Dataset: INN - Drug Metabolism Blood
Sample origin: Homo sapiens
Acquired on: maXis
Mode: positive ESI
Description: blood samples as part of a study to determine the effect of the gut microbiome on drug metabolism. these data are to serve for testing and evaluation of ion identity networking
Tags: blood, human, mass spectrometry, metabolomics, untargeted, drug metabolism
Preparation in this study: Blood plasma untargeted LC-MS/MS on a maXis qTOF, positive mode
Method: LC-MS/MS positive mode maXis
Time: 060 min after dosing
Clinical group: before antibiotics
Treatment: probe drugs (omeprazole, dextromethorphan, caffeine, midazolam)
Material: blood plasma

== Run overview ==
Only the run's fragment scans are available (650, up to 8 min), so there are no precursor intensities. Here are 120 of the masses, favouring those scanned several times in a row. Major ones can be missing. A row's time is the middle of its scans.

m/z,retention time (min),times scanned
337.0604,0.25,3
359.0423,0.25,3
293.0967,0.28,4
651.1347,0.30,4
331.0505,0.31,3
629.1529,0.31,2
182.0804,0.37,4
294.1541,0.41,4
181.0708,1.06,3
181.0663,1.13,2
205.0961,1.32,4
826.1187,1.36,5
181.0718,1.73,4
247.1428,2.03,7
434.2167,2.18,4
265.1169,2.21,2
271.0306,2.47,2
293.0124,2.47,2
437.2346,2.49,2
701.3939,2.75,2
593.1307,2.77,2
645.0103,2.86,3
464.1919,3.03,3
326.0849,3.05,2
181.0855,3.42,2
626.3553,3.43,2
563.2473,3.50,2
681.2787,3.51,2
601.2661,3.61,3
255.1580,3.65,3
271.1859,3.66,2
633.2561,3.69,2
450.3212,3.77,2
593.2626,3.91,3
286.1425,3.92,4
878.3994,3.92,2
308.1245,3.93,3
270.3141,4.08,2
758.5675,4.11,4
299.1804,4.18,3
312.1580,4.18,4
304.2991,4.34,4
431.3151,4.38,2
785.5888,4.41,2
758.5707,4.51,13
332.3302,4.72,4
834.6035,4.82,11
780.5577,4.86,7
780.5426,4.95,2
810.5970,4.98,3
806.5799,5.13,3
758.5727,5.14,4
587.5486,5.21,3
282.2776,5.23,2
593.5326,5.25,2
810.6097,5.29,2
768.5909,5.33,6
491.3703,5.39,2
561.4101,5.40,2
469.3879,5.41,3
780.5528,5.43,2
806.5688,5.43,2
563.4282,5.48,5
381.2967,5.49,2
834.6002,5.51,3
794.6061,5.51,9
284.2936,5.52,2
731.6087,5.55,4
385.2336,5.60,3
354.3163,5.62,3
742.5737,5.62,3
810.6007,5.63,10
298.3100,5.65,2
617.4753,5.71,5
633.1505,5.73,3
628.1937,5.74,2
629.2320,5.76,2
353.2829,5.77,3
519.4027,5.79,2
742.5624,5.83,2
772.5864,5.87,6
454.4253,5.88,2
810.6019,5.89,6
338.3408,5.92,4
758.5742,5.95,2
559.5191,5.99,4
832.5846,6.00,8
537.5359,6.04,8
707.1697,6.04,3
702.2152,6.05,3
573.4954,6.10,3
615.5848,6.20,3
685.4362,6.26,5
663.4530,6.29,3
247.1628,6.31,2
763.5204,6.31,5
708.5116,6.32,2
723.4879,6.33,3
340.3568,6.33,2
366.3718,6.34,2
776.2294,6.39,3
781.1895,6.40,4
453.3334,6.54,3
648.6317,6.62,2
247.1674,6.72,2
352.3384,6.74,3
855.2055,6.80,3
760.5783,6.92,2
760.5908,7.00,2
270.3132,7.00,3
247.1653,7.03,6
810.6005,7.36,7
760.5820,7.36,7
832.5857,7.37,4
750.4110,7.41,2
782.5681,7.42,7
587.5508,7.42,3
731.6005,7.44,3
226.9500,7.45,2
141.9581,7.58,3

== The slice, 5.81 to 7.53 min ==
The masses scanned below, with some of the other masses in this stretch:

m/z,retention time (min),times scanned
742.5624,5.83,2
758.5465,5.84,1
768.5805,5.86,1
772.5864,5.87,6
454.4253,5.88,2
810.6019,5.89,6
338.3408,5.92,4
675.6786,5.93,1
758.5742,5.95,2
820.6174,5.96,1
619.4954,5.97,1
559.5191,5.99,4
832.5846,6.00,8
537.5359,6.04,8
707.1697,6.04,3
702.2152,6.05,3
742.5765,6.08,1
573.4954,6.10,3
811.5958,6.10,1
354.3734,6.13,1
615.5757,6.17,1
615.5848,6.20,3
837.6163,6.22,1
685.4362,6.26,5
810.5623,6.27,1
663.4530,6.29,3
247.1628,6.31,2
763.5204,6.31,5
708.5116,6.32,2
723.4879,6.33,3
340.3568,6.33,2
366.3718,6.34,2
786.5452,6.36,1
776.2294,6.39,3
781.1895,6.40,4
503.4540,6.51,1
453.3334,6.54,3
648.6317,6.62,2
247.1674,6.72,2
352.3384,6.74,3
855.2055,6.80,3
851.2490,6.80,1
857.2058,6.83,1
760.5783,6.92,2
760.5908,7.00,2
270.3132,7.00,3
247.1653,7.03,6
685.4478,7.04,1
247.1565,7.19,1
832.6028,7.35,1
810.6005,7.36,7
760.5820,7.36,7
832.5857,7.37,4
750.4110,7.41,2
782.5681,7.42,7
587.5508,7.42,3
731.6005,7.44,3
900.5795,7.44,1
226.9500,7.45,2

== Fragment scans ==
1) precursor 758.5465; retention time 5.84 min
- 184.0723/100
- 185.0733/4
Tentative formulas, best first: C45H77NO6P+, score 0.14.

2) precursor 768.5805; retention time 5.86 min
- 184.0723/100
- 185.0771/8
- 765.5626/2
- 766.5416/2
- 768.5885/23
[M+H]+ of PC O-36:4, C44H82NO7P. (p = 0.91).
Peaks: m/z 184.0723 C5H15NO4P+

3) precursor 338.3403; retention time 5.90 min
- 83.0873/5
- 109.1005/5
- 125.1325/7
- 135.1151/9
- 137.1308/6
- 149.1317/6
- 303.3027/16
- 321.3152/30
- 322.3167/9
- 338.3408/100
The ion is C22H44NO+. (p = 1.00).
Peaks: m/z 338.3408 C22H44NO+ precursor | m/z 321.3152 C22H41O+ | m/z 303.3027 C22H39+ | m/z 149.1317 C11H17+ | m/z 137.1308 C10H17+ | m/z 135.1151 C10H15+ | m/z 125.1325 C9H17+ | m/z 109.1005 C8H13+ | m/z 83.0873 C6H11+

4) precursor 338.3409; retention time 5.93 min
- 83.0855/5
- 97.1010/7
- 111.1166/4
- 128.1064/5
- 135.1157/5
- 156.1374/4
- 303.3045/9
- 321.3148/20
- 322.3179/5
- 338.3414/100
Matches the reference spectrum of FA 22:1 amide: C22H43NO, ion [M+H]+. Double-bond position and branching are not determined. Belongs to fatty acid amide.
Peaks: m/z 338.3414 C22H44NO+ precursor | m/z 321.3148 C22H41O+ | m/z 303.3045 C22H39+ | m/z 156.1374 C9H18NO+ | m/z 135.1157 C10H15+ | m/z 128.1064 C7H14NO+ | m/z 111.1166 C8H15+ | m/z 97.1010 C7H13+ | m/z 83.0855 C6H11+

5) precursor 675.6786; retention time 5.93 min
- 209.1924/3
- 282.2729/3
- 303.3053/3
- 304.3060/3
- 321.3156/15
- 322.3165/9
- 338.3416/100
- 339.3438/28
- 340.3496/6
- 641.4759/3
Elutes with scan 4, and together they fit one molecule, C22H43NO, as [M+H]+ there and [2M+H]+ here. The ion is then C44H87N2O2+.
Peaks: m/z 338.3416 C22H44NO+ | m/z 321.3156 C22H41O+

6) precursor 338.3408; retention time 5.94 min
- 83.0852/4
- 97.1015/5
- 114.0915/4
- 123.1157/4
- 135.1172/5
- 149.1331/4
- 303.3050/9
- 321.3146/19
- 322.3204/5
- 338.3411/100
C22H43NO, seen as [M+H]+: FA 22:1 amide. (fatty acid amide).
Peaks: m/z 338.3411 C22H44NO+ precursor | m/z 321.3146 C22H41O+ | m/z 303.3050 C22H39+ | m/z 149.1331 C11H17+ | m/z 135.1172 C10H15+ | m/z 123.1157 C9H15+ | m/z 114.0915 C6H12NO+ | m/z 97.1015 C7H13+ | m/z 83.0852 C6H11+

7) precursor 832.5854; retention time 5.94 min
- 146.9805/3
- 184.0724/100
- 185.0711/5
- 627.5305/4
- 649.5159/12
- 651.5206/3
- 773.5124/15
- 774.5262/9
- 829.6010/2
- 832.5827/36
The ion is C46H84NNaO8P+. (p = 0.95). Likely class: Glycerophospholipids. This ion alone may not settle the call.
Peaks: m/z 773.5124 C43H75NaO8P+

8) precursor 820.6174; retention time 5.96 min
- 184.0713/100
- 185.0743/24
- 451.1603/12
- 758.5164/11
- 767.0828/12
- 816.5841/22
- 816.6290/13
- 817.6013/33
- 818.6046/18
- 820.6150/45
ether phosphatidylcholine; PC O-40:6; C48H86NO7P; [M+H]+.
Peaks: m/z 820.6150 C48H87NO7P+ precursor | m/z 184.0713 C5H15NO4P+

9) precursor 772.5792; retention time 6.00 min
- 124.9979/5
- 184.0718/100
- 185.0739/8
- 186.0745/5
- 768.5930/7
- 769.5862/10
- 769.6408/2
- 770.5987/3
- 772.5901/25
C43H83NO8P+; most likely C43H82NO8P as [M+H]+. No structure assigned. (p = 0.95). Likely class: Glycerophospholipids.
Peaks: m/z 772.5901 C43H83NO8P+ precursor | m/z 184.0718 C5H15NO4P+

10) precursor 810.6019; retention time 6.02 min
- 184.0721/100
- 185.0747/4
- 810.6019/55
Level 3: PC 38:4 | C46H84NO8P | [M+H]+.
Peaks: m/z 810.6019 C46H85NO8P+ precursor | m/z 184.0721 C5H15NO4P+

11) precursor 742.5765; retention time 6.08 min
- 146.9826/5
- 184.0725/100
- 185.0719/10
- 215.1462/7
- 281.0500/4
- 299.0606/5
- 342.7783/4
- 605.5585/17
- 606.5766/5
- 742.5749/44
Likely the lipid PC O-34:3 (C42H80NO7P, [M+H]+). (p = 0.75).
Peaks: m/z 742.5749 C42H81NO7P+ precursor | m/z 605.5585 C36H78O4P+ | m/z 184.0725 C5H15NO4P+ | m/z 146.9826 C4H4O4P+

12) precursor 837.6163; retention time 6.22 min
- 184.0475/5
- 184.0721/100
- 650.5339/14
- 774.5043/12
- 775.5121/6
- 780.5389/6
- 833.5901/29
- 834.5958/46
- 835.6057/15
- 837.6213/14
Ion formula probably C47H86N2O8P+. This ion alone may not settle the call.

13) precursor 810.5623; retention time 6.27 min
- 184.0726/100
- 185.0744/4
Ion formula probably C45H81NO9P+. (p = 0.81). Likely class: Glycerophospholipids.
Peaks: m/z 184.0726 C5H15NO4P+

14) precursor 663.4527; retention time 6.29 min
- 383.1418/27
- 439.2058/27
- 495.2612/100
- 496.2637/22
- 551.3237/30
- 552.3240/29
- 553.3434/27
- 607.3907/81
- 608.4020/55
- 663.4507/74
The ion is C42H64O4P+. (p = 0.99). Likely class: Organic phosphoric acids and derivatives.
Peaks: m/z 607.3907 C38H56O4P+ | m/z 553.3434 C34H50O4P+ | m/z 551.3237 C34H48O4P+ | m/z 495.2612 C30H40O4P+ | m/z 439.2058 C26H32O4P+ | m/z 383.1418 C22H24O4P+

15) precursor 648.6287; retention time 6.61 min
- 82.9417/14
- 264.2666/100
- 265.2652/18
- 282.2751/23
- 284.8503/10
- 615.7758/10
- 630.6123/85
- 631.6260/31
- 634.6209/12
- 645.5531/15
Lipid: Cer 18:1;O2/24:1 (C42H81NO3, [M+H]+). Double-bond positions are not determined.
Peaks: m/z 634.6209 C41H80NO3+ | m/z 630.6123 C42H80NO2+ | m/z 264.2666 C18H34N+

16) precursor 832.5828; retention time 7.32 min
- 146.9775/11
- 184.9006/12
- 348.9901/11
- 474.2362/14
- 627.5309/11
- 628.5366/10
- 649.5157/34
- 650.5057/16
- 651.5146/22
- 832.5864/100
Tentatively the lipid PC O-38:5;O (C46H84NO8P, [M+Na]+).

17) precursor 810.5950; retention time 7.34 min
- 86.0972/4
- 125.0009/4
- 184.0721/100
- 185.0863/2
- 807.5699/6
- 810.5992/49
Elutes with scan 16, and the two masses fit one molecule, C46H84NO8P, as [M+Na]+ there and [M+H]+ here. The ion is then C46H85NO8P+.
Peaks: m/z 184.0721 C5H15NO4P+

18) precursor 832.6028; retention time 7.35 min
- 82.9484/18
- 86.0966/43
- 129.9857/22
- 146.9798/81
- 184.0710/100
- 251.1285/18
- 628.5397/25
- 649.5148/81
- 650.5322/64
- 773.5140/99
Ion formula probably C47H88KNO6P+. This ion alone may not settle the call.

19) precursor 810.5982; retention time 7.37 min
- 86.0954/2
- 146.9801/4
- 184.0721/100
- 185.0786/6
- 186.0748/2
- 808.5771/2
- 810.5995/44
Appears at about the same time as scan 16, and the two masses fit one molecule, C46H84NO8P, as [M+Na]+ there and [M+H]+ here. That would make the ion C46H85NO8P+.
Peaks: m/z 810.5995 C46H85NO8P+ precursor | m/z 184.0721 C5H15NO4P+

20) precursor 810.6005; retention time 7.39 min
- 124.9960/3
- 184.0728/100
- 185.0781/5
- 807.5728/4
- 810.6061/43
Elutes with scan 16, and the two masses fit one molecule, C46H84NO8P, as [M+Na]+ there and [M+H]+ here. Lipid: PC 38:4 (C46H84NO8P, [M+H]+). Only the total of carbons and double bonds is known.
Peaks: m/z 810.6061 C46H85NO8P+ precursor | m/z 184.0728 C5H15NO4P+

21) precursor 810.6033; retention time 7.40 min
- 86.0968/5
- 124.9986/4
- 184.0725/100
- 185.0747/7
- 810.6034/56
Comes out with scan 16, and together they fit one molecule, C46H84NO8P, as [M+Na]+ there and [M+H]+ here. PC 38:4, C46H84NO8P, [M+H]+; phosphatidylcholine by its class-specific fragments. Only the total of carbons and double bonds is known.
Peaks: m/z 810.6034 C46H85NO8P+ precursor | m/z 184.0725 C5H15NO4P+ | m/z 86.0968 C5H12N+

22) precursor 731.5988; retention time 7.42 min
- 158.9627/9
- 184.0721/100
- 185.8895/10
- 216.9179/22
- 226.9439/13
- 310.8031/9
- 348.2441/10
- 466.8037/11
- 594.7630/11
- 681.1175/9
Ion formula probably C41H84N2O6P+. This scan alone may not settle the call. (p = 0.70).
Peaks: m/z 184.0721 C5H15NO4P+

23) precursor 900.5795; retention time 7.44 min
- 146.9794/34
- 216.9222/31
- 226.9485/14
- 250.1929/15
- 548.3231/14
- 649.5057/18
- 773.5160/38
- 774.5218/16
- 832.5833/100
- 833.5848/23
Ion formula probably C49H84NNaO10P+. This ion alone may not settle the call. (p = 0.57)

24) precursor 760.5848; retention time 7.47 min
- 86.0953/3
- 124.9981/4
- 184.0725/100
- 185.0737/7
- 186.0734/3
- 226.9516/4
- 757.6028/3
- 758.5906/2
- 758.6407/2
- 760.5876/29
Level 3: PC 34:1 | C42H82NO8P | [M+H]+. Only the total of carbons and double bonds is known.
Peaks: m/z 760.5876 C42H83NO8P+ precursor | m/z 184.0725 C5H15NO4P+

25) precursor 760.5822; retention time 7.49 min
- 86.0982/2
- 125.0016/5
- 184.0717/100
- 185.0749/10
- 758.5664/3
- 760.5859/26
PC 34:1, C42H82NO8P, [M+H]+; phosphatidylcholine by its class-specific fragments. Only the total of carbons and double bonds is known.
Peaks: m/z 760.5859 C42H83NO8P+ precursor | m/z 184.0717 C5H15NO4P+ | m/z 125.0016 C2H6O4P+

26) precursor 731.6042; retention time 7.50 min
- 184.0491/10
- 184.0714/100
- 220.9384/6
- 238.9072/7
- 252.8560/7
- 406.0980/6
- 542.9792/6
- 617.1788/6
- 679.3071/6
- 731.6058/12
Lipid: SM 36:1;O2 (C41H83N2O6P, [M+H]+). Sum composition; the individual chains are not resolved.
Peaks: m/z 731.6058 C41H84N2O6P+ precursor | m/z 184.0714 C5H15NO4P+

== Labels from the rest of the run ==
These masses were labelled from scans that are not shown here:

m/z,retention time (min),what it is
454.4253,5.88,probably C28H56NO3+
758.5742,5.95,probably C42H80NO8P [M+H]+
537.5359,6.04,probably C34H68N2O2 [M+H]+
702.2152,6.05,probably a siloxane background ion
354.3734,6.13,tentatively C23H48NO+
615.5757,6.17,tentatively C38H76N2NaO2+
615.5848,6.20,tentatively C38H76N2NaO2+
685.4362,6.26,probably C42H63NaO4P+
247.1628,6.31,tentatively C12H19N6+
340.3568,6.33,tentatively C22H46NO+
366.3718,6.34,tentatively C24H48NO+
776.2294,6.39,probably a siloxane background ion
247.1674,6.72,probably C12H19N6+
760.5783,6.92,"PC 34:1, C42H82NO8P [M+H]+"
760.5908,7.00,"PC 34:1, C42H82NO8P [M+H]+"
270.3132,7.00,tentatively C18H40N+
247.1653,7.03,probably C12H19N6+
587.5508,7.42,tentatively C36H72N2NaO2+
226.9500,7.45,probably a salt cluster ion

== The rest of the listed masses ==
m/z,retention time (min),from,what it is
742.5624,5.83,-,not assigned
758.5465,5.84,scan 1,not assigned
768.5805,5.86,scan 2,"PC O-36:4, C44H82NO7P [M+H]+"
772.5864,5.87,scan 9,probably C43H82NO8P [M+H]+
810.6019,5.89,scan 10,"PC 38:4, C46H84NO8P [M+H]+"
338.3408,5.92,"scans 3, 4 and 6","putatively FA 22:1 amide, C22H43NO [M+H]+, usually a lab contaminant"
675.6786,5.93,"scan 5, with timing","probably [2M+H]+ of the molecule that gives 338.3408 (putatively FA 22:1 amide), usually a lab contaminant"
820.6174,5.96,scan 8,"PC O-40:6, C48H86NO7P [M+H]+"
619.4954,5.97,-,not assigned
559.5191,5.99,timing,probably [M+Na]+ of the molecule that gives 537.5359 (C34H68N2O2)
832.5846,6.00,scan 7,probably C46H84NNaO8P+
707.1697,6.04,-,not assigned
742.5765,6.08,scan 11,"likely PC O-34:3, C42H80NO7P [M+H]+"
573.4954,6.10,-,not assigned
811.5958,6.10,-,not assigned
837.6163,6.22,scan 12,tentatively C47H86N2O8P+
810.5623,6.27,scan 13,tentatively C45H81NO9P+
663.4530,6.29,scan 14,C42H64O4P+
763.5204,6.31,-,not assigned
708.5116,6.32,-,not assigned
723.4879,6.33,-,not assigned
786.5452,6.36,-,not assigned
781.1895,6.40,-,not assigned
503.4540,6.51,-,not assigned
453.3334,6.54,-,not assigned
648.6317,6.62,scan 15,"Cer 18:1;O2/24:1, C42H81NO3 [M+H]+"
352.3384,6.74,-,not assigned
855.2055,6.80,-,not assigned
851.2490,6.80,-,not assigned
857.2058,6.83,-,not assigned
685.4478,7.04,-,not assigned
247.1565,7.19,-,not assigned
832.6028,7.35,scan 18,tentatively C47H88KNO6P+
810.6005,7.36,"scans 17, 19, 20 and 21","PC 38:4, C46H84NO8P [M+H]+"
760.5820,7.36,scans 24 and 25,"PC 34:1, C42H82NO8P [M+H]+"
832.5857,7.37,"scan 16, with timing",probably [M+Na]+ of the molecule that gives 810.6005 (PC 38:4)
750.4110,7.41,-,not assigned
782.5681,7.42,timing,probably [M+Na]+ of the molecule that gives 760.5820 (PC 34:1)
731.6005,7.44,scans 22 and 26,"SM 36:1;O2, C41H83N2O6P [M+H]+"
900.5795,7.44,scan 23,tentatively C49H84NNaO10P+

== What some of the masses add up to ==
- At 5.92 min, 2 masses probably come from one molecule, putatively FA 22:1 amide (C22H43NO), usually a lab contaminant: 338.3408 [M+H]+ and 675.6786 [2M+H]+.
- At 6.04 min, 2 masses probably come from one molecule, C34H68N2O2: 537.5359 [M+H]+ and 559.5191 [M+Na]+.
- At 7.36 min, 2 masses probably come from one molecule, PC 38:4 (C46H84NO8P): 810.6005 [M+H]+ and 832.5857 [M+Na]+.
- At 7.36 min, 2 masses probably come from one molecule, PC 34:1 (C42H82NO8P): 760.5820 [M+H]+ and 782.5681 [M+Na]+.